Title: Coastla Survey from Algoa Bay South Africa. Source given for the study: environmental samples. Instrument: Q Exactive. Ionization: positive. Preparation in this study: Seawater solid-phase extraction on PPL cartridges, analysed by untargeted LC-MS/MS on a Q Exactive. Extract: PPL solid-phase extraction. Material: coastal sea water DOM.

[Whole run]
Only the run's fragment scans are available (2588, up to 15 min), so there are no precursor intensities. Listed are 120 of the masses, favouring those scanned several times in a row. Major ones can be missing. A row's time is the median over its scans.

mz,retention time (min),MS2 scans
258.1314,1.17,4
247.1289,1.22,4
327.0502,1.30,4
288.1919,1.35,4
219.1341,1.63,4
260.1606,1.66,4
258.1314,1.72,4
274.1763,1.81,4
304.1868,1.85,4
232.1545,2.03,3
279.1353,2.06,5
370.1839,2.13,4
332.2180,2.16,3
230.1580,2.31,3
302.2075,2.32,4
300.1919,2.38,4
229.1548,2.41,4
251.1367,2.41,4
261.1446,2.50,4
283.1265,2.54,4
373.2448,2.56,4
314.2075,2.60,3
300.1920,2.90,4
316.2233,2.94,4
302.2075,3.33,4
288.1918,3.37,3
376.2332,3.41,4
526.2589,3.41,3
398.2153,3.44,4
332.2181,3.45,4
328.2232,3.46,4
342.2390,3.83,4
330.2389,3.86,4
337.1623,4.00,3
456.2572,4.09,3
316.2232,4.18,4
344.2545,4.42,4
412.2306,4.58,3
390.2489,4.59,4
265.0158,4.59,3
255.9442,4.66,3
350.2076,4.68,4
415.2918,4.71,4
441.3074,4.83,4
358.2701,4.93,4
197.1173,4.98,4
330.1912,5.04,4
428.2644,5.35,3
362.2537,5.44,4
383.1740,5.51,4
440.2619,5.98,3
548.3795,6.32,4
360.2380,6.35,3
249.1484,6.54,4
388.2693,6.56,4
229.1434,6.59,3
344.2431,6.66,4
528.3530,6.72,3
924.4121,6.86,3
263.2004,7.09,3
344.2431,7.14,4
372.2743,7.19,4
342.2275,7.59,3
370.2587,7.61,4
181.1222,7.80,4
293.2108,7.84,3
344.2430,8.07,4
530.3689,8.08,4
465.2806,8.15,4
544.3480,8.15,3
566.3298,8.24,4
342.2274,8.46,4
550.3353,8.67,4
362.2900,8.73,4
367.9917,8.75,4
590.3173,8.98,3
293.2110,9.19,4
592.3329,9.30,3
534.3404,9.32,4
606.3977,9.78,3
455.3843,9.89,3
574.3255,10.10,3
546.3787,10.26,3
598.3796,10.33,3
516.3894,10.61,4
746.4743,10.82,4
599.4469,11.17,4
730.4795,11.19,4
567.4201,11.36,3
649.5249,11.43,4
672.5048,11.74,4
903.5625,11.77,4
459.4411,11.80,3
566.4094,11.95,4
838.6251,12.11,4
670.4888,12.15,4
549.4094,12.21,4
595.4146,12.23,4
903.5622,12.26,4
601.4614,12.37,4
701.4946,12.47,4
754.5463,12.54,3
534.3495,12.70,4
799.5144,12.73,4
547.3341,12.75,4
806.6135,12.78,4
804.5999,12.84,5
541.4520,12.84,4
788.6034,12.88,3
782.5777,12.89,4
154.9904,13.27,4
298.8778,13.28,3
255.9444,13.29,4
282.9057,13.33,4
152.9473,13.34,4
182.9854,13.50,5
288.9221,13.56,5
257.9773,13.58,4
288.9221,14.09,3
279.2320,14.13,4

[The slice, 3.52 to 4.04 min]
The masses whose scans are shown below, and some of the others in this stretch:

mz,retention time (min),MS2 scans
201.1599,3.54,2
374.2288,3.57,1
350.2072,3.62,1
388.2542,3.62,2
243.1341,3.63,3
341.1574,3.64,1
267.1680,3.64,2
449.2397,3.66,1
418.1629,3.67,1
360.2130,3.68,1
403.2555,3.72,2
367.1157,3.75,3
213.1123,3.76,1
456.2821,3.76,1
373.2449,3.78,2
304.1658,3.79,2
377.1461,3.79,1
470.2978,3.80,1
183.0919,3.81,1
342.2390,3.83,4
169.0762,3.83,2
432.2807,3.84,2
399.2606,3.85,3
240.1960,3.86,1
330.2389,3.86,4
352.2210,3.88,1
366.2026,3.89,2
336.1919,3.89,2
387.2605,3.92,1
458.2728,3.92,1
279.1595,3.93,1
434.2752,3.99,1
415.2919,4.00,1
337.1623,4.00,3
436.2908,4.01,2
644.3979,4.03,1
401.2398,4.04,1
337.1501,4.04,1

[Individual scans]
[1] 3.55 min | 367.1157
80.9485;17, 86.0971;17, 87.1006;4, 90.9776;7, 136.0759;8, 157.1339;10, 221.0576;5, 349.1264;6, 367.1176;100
Tentative composition C20H16N4NaO2+. This ion alone may not settle the call.

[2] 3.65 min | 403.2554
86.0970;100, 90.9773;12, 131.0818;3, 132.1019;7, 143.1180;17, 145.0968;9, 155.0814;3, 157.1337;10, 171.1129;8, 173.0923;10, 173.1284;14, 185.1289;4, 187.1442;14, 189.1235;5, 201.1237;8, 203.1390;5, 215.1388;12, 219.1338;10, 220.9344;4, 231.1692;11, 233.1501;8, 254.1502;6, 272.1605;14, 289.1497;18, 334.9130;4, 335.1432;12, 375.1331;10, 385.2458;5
Tentative composition C18H35N4O6+.
Annotated peaks: 86.0970 C5H12N+; 132.1019 C6H14NO2+; 143.1180 C7H15N2O+; 145.0968 C6H13N2O2+; 157.1337 C8H17N2O+; 171.1129 C8H15N2O2+; 173.0923 C7H13N2O3+; 173.1284 C8H17N2O2+; 185.1289 C9H17N2O2+; 187.1442 C9H19N2O2+; 189.1235 C8H17N2O3+; 201.1237 C9H17N2O3+; 203.1390 C9H19N2O3+; 215.1388 C10H19N2O3+ (C8H16N2O3 lost); 219.1338 C9H19N2O4+ (C9H16N2O2 lost); 233.1501 C10H21N2O4+ (C8H14N2O2 lost); 254.1502 C12H20N3O3+ (C6H15NO3 lost); 272.1605 C12H22N3O4+ (C6H13NO2 lost); 385.2458 C18H33N4O5+ (H2O lost)

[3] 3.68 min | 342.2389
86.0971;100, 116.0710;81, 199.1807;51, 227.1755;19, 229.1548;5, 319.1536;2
Tentatively Ile-Ile-Pro, CCC(C)C(N)C(=O)NC(C(=O)N1CCCC1C(=O)O)C(C)CC or a related isomer (C17H31N3O4, [M+H]+). Class: Carboxylic acids and derivatives.
Candidates for C17H31N3O4 [M+H]+, with the chance of each: Ile-Ile-Pro, CCC(C)C(N)C(=O)NC(C(=O)N1CCCC1C(=O)O)C(C)CC, p=25%; Ile-Leu-Pro, CCC(C)C(N)C(=O)NC(CC(C)C)C(=O)N1CCCC1C(=O)O, p=8%; Leu-Ile-Pro, CCC(C)C(NC(=O)C(N)CC(C)C)C(=O)N1CCCC1C(=O)O, p=5%; Leu-Leu-Pro, CC(C)CC(N)C(=O)NC(CC(C)C)C(=O)N1CCCC1C(=O)O, p=5%; not listed, p=57%
Annotated peaks: 86.0971 C5H12N+; 116.0710 C5H10NO2+; 199.1807 C11H23N2O+ (C6H9NO3 lost); 227.1755 C12H23N2O2+ (C5H9NO2 lost); 229.1548 C11H21N2O3+ (C6H11NO lost)

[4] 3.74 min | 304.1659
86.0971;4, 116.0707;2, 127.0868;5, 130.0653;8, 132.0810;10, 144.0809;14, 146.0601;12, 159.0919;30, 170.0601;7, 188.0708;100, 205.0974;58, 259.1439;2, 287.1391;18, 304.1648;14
Likely Val-trp, CC(C)C(N)C(=O)NC(Cc1c[nH]c2ccccc12)C(=O)O or a close isomer (C16H21N3O3, [M+H]+). Class: Carboxylic acids and derivatives.
Candidates for C16H21N3O3 [M+H]+, with the chance of each: Val-trp, CC(C)C(N)C(=O)NC(Cc1c[nH]c2ccccc12)C(=O)O, p=25%; tryptophylvaline, CC(C)C(NC(=O)C(N)Cc1c[nH]c2ccccc12)C(=O)O, p=9%; not listed, p=66%
Annotated peaks: 86.0971 C5H12N+; 127.0868 C6H11N2O+ (C10H11NO2 lost); 130.0653 C9H8N+ (C7H14N2O3 lost); 132.0810 C9H10N+ (C7H12N2O3 lost); 144.0809 C10H10N+ (C6H12N2O3 lost); 146.0601 C9H8NO+ (C7H14N2O2 lost); 159.0919 C10H11N2+ (C6H11NO3 lost); 170.0601 C11H8NO+ (C5H14N2O2 lost); 188.0708 C11H10NO2+ (C5H12N2O lost); 205.0974 C11H13N2O2+ (C5H9NO lost); 287.1391 C16H19N2O3+ (NH3 lost); 304.1648 C16H22N3O3+ (precursor)

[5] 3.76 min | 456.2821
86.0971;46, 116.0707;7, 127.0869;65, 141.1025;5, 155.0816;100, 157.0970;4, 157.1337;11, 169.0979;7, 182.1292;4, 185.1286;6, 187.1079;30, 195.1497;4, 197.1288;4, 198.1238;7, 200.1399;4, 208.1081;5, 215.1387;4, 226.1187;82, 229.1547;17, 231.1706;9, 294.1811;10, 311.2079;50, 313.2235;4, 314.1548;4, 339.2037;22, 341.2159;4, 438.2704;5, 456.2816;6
Likely formula C21H37N5O6 ([M+H]+, ion C21H38N5O6+).
Annotated peaks: 86.0971 C5H12N+; 116.0707 C5H10NO2+; 127.0869 C6H11N2O+; 141.1025 C7H13N2O+; 155.0816 C7H11N2O2+; 157.0970 C7H13N2O2+; 157.1337 C8H17N2O+; 169.0979 C8H13N2O2+; 185.1286 C9H17N2O2+; 187.1079 C8H15N2O3+; 198.1238 C9H16N3O2+; 200.1399 C9H18N3O2+; 208.1081 C10H14N3O2+; 226.1187 C10H16N3O3+; 229.1547 C11H21N2O3+; 231.1706 C11H23N2O3+; 294.1811 C15H24N3O3+ (C6H14N2O3 lost); 311.2079 C15H27N4O3+ (C6H11NO3 lost); 313.2235 C15H29N4O3+ (C6H9NO3 lost); 339.2037 C16H27N4O4+ (C5H11NO2 lost); 438.2704 C21H36N5O5+ (H2O lost); 456.2816 C21H38N5O6+ (precursor)

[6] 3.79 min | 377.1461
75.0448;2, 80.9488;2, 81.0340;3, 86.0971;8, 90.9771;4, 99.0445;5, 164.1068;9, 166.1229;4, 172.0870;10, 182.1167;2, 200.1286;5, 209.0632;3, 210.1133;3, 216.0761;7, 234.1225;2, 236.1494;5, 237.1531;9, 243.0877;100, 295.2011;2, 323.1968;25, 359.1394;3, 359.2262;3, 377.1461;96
Level 3: C17H20N4O6 | [M+H]+ | Riboflavin or isomer | Cc1cc2nc3c(O)nc(=O)nc-3n(CC(O)C(O)C(O)CO)c2cc1C. (Organoheterocyclic compounds > Pteridines and derivatives).
Annotated peaks: 75.0448 C3H7O2+; 81.0340 C5H5O+; 99.0445 C5H7O2+; 172.0870 C10H10N3+; 377.1461 C17H21N4O6+ (precursor)

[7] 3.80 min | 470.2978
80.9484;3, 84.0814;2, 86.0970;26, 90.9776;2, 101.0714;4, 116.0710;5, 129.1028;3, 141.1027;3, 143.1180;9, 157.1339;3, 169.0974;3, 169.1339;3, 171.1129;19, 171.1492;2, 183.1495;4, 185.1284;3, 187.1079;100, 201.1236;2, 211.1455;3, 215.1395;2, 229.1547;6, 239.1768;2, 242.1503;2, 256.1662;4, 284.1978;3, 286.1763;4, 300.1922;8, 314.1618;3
Likely formula C22H39N5O6 ([M+H]+, ion C22H40N5O6+). Class: Polypeptides.
Candidates for C22H39N5O6 [M+H]+, with the chance of each: CCC(C)C(NC(=O)CNC(=O)C(N)CC(C)C)C(=O)N1CCCC1C(=O)NC(C)C(=O)O (in silico), p=7%; CC(C)CC(NC(=O)CN)C(=O)NC(CC(C)C)C(=O)N1CCCC1C(=O)NC(C)C(=O)O (in silico), p=3%; not listed, p=90%
Annotated peaks: 86.0970 C5H12N+; 101.0714 C4H9N2O+; 116.0710 C5H10NO2+; 143.1180 C7H15N2O+; 171.1129 C8H15N2O2+; 183.1495 C10H19N2O+; 187.1079 C8H15N2O3+; 229.1547 C11H21N2O3+; 256.1662 C12H22N3O3+; 286.1763 C13H24N3O4+ (C9H16N2O2 lost); 300.1922 C14H26N3O4+ (C8H14N2O2 lost)

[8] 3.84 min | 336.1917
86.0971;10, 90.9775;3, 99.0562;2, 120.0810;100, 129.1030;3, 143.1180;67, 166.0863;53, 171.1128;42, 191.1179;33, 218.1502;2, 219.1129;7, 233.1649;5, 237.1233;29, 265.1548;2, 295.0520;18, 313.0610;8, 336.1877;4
Likely formula C17H25N3O4 ([M+H]+, ion C17H26N3O4+).
Candidates for C17H25N3O4 [M+H]+, with the chance of each: Gly-Leu-Phe, CC(C)CC(NC(=O)CN)C(=O)NC(Cc1ccccc1)C(=O)O, p=16%; Leu-Gly-Phe, CC(C)CC(N)C(=O)NCC(=O)NC(Cc1ccccc1)C(=O)O, p=5%; Val-Ala-Phe, CC(NC(=O)C(N)C(C)C)C(=O)NC(Cc1ccccc1)C(=O)O, p=4%; not listed, p=75%
Annotated peaks: 86.0971 C5H12N+; 120.0810 C8H10N+; 143.1180 C7H15N2O+ (C10H11NO3 lost); 166.0863 C9H12NO2+ (C8H14N2O2 lost); 171.1128 C8H15N2O2+ (C9H11NO2 lost); 191.1179 C11H15N2O+ (C6H11NO3 lost); 219.1129 C12H15N2O2+ (C5H11NO2 lost); 233.1649 C14H21N2O+ (C3H5NO3 lost); 237.1233 C12H17N2O3+ (C5H9NO lost)

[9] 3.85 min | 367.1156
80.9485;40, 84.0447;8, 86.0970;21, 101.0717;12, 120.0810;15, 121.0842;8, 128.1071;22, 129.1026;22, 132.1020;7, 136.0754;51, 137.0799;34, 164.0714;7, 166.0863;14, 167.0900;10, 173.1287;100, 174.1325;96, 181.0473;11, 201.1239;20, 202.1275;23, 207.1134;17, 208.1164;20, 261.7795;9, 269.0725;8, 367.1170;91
Tentative composition C20H16N4NaO2+. This ion alone may not settle the call.

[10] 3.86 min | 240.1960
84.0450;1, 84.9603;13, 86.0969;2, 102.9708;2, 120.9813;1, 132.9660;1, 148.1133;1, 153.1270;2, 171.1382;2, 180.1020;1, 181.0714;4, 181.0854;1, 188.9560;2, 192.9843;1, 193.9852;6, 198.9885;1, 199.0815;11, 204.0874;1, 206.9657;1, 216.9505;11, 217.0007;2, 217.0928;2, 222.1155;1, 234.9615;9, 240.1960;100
Tentative composition C14H26NO2+. This ion alone may not settle the call.

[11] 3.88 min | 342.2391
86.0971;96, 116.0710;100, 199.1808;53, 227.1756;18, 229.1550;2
Tentatively Ile-Ile-Pro, CCC(C)C(N)C(=O)NC(C(=O)N1CCCC1C(=O)O)C(C)CC or a related isomer (C17H31N3O4, [M+H]+). Class: Carboxylic acids and derivatives.
Candidates for C17H31N3O4 [M+H]+, with the chance of each: Ile-Ile-Pro, CCC(C)C(N)C(=O)NC(C(=O)N1CCCC1C(=O)O)C(C)CC, p=25%; Ile-Leu-Pro, CCC(C)C(N)C(=O)NC(CC(C)C)C(=O)N1CCCC1C(=O)O, p=8%; Leu-Ile-Pro, CCC(C)C(NC(=O)C(N)CC(C)C)C(=O)N1CCCC1C(=O)O, p=5%; Leu-Leu-Pro, CC(C)CC(N)C(=O)NC(CC(C)C)C(=O)N1CCCC1C(=O)O, p=5%; not listed, p=57%
Annotated peaks: 86.0971 C5H12N+; 116.0710 C5H10NO2+; 199.1808 C11H23N2O+ (C6H9NO3 lost); 227.1756 C12H23N2O2+ (C5H9NO2 lost)

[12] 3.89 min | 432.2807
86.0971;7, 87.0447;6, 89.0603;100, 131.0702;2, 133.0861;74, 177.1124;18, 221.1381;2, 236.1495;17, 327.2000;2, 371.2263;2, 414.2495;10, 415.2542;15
Likely Nonaethylene glycol, OCCOCCOCCOCCOCCOCCOCCOCCOCCO (C18H38O10, [M+NH4]+). Class: Organooxygen compounds.
Candidates for C18H38O10 [M+NH4]+, with the chance of each: Nonaethylene glycol, OCCOCCOCCOCCOCCOCCOCCOCCOCCO, p=87%; not listed, p=13%
Annotated peaks: 87.0447 C4H7O2+; 89.0603 C4H9O2+ (piece *CCOCCO); 133.0861 C6H13O3+ (piece *CCOCCOCCO); 177.1124 C8H17O4+ (piece *CCOCCOCCOCCO); 236.1495 C10H22NO5+; 415.2542 C18H39O10+ (NH3 lost)

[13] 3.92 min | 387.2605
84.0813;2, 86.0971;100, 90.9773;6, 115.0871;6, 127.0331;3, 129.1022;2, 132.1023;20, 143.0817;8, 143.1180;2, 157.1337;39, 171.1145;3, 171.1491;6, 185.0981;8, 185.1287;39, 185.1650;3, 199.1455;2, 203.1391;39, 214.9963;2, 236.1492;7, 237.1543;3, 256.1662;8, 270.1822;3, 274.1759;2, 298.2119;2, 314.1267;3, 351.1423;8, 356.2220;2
Likely formula C18H34N4O5 ([M+H]+, ion C18H35N4O5+). Class: Polypeptides.
Candidates for C18H34N4O5 [M+H]+, with the chance of each: CCC(C)C(N)C(=O)NC(C)C(=O)NC(C)C(=O)NC(C(=O)O)C(C)CC, p=5%; CC(C)CC(N)C(=O)NC(C)C(=O)NC(C)C(=O)NC(CC(C)C)C(=O)O (in silico), p=4%; CC(C)CC(NC(=O)C(C)NC(=O)C(CC(C)C)NC(=O)C(C)N)C(=O)O, p=4%; not listed, p=87%
Annotated peaks: 86.0971 C5H12N+; 115.0871 C5H11N2O+; 132.1023 C6H14NO2+; 143.0817 C6H11N2O2+; 157.1337 C8H17N2O+; 171.1491 C9H19N2O+; 185.1287 C9H17N2O2+; 203.1391 C9H19N2O3+ (C9H16N2O2 lost); 236.1492 C10H22NO5+ (C8H13N3 lost); 256.1662 C12H22N3O3+ (C6H13NO2 lost)

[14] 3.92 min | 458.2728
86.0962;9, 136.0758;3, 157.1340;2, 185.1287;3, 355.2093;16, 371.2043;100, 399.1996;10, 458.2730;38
Losses from the precursor: C3H9N to 399.1996. Small ions: 86.0962 C5H12N+.

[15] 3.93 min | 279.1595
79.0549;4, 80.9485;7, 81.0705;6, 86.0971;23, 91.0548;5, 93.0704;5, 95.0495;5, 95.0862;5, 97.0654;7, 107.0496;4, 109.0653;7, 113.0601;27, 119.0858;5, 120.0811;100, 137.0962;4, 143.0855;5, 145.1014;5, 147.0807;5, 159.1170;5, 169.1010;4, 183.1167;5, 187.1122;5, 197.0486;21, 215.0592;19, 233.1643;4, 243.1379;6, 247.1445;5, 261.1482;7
Small ions: 143.0855 C11H11+, 120.0811 C8H10N+, 113.0601 C6H9O2+, 109.0653 C7H9O+, 97.0654 C6H9O+, 95.0495 C6H7O+, 91.0548 C7H7+, 86.0971 C5H12N+, 81.0705 C6H9+. Commonly read as 120.0811 (phenylalanine immonium), 86.0971 (leucine or isoleucine immonium), though other structures fit.

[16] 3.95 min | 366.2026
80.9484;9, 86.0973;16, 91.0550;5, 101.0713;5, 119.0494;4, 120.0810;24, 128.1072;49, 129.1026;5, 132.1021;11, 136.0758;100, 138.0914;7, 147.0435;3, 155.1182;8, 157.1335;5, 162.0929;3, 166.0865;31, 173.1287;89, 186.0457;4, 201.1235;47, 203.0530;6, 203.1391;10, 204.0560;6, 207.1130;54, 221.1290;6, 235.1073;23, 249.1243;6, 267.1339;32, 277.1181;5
Likely formula C18H27N3O5 ([M+H]+, ion C18H28N3O5+). A better scan would help confirm this.
Candidates for C18H27N3O5 [M+H]+, with the chance of each: Val-Thr-Phe, CC(C)C(N)C(=O)NC(C(=O)NC(Cc1ccccc1)C(=O)O)C(C)O, p=32%; not listed, p=68%
Annotated peaks: 86.0973 C5H12N+; 91.0550 C7H7+; 101.0713 C4H9N2O+; 119.0494 C8H7O+; 120.0810 C8H10N+; 128.1072 C7H14NO+; 129.1026 C6H13N2O+; 132.1021 C6H14NO2+; 136.0758 C8H10NO+; 138.0914 C8H12NO+; 155.1182 C8H15N2O+; 157.1335 C8H17N2O+; 166.0865 C9H12NO2+; 173.1287 C8H17N2O2+ (C10H11NO3 lost); 201.1235 C9H17N2O3+ (C9H11NO2 lost); 203.1391 C9H19N2O3+ (C9H9NO2 lost); 207.1130 C11H15N2O2+ (C7H13NO3 lost); 221.1290 C12H17N2O2+ (C6H11NO3 lost); 235.1073 C12H15N2O3+ (C6H13NO2 lost); 249.1243 C13H17N2O3+ (C5H11NO2 lost); 267.1339 C13H19N2O4+ (C5H9NO lost); 277.1181 C14H17N2O4+ (C4H11NO lost)

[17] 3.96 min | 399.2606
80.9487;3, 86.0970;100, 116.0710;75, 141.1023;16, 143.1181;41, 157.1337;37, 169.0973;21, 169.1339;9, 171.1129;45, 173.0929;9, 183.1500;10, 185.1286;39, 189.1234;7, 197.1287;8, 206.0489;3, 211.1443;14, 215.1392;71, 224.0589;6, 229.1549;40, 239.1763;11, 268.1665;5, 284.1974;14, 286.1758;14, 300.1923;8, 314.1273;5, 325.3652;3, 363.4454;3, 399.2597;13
Likely formula C19H34N4O5 ([M+H]+, ion C19H35N4O5+). Class: Polypeptides.
Annotated peaks: 86.0970 C5H12N+; 116.0710 C5H10NO2+; 141.1023 C7H13N2O+; 143.1181 C7H15N2O+; 157.1337 C8H17N2O+; 169.0973 C8H13N2O2+; 169.1339 C9H17N2O+; 171.1129 C8H15N2O2+; 173.0929 C7H13N2O3+; 183.1500 C10H19N2O+; 185.1286 C9H17N2O2+; 189.1234 C8H17N2O3+; 197.1287 C10H17N2O2+; 211.1443 C11H19N2O2+ (C8H16N2O3 lost); 215.1392 C10H19N2O3+ (C9H16N2O2 lost); 229.1549 C11H21N2O3+ (C8H14N2O2 lost); 239.1763 C13H23N2O2+ (C6H12N2O3 lost); 268.1665 C13H22N3O3+ (C6H13NO2 lost); 284.1974 C14H26N3O3+ (C5H9NO2 lost); 286.1758 C13H24N3O4+ (C6H11NO lost); 300.1923 C14H26N3O4+ (C5H9NO lost); 399.2597 C19H35N4O5+ (precursor)

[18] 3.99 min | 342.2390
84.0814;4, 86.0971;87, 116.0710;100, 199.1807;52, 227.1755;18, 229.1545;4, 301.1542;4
Tentatively Ile-Ile-Pro, CCC(C)C(N)C(=O)NC(C(=O)N1CCCC1C(=O)O)C(C)CC or a related isomer (C17H31N3O4, [M+H]+). Class: Carboxylic acids and derivatives.
Candidates for C17H31N3O4 [M+H]+, with the chance of each: Ile-Ile-Pro, CCC(C)C(N)C(=O)NC(C(=O)N1CCCC1C(=O)O)C(C)CC, p=25%; Ile-Leu-Pro, CCC(C)C(N)C(=O)NC(CC(C)C)C(=O)N1CCCC1C(=O)O, p=8%; Leu-Ile-Pro, CCC(C)C(NC(=O)C(N)CC(C)C)C(=O)N1CCCC1C(=O)O, p=5%; Leu-Leu-Pro, CC(C)CC(N)C(=O)NC(CC(C)C)C(=O)N1CCCC1C(=O)O, p=5%; not listed, p=57%
Annotated peaks: 84.0814 C5H10N+; 86.0971 C5H12N+; 116.0710 C5H10NO2+; 199.1807 C11H23N2O+ (C6H9NO3 lost); 227.1755 C12H23N2O2+ (C5H9NO2 lost)

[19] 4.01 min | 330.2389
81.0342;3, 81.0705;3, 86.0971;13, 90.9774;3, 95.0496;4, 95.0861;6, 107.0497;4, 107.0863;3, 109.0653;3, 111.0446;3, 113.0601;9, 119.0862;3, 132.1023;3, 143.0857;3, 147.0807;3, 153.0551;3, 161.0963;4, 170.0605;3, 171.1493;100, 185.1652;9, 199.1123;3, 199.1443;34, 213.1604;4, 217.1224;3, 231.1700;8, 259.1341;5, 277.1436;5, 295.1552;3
Likely formula C16H31N3O4 ([M+H]+, ion C16H32N3O4+).
Candidates for C16H31N3O4 [M+H]+, with the chance of each: Val-Val-Ile, CCC(C)C(NC(=O)C(NC(=O)C(N)C(C)C)C(C)C)C(=O)O, p=25%; Val-Val-Leu, CC(C)CC(NC(=O)C(NC(=O)C(N)C(C)C)C(C)C)C(=O)O, p=16%; not listed, p=59%
Annotated peaks: 86.0971 C5H12N+; 95.0861 C7H11+; 107.0497 C7H7O+; 113.0601 C6H9O2+; 171.1493 C9H19N2O+ (C7H13NO3 lost); 185.1652 C10H21N2O+ (C6H11NO3 lost); 199.1443 C10H19N2O2+ (C6H13NO2 lost); 231.1700 C11H23N2O3+ (C5H9NO lost)

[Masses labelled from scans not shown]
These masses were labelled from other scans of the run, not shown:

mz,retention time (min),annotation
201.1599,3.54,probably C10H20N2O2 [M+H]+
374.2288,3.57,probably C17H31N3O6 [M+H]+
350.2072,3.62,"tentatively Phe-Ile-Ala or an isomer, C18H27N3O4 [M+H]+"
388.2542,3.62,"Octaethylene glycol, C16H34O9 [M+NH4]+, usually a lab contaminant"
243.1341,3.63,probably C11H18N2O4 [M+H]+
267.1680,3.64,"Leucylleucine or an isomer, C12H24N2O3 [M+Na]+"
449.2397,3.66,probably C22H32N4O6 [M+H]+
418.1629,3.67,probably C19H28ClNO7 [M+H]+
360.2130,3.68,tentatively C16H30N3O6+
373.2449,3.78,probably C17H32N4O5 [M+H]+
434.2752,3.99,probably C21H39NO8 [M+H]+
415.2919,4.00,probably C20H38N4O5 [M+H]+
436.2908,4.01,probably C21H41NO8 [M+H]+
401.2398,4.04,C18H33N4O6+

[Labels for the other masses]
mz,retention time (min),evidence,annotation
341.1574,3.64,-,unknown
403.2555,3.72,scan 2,tentatively C18H35N4O6+
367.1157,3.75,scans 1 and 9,tentatively C20H16N4NaO2+
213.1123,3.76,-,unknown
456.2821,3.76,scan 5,probably C21H37N5O6 [M+H]+
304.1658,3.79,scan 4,"likely Val-trp or an isomer, C16H21N3O3 [M+H]+"
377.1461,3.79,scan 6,"tentatively Riboflavin or an isomer, C17H20N4O6 [M+H]+"
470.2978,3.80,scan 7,probably C22H39N5O6 [M+H]+
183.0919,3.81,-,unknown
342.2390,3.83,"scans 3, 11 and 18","tentatively Ile-Ile-Pro or an isomer, C17H31N3O4 [M+H]+"
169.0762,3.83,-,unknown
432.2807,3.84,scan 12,"likely Nonaethylene glycol, C18H38O10 [M+NH4]+, usually a lab contaminant"
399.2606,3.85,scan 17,probably C19H34N4O5 [M+H]+
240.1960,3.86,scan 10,tentatively C14H26NO2+
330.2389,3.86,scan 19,probably C16H31N3O4 [M+H]+
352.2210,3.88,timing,probably [M+Na]+ of the molecule that gives 330.2389 (C16H31N3O4)
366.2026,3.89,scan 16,probably C18H27N3O5 [M+H]+
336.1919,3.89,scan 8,probably C17H25N3O4 [M+H]+
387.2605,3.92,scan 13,probably C18H34N4O5 [M+H]+
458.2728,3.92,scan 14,unknown
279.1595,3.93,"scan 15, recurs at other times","unknown (perhaps background, or a peak's tail)"
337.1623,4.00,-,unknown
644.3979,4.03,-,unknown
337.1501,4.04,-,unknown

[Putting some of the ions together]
- At 3.86 min, 2 masses probably come from one molecule, C16H31N3O4: 330.2389 [M+H]+ and 352.2210 [M+Na]+.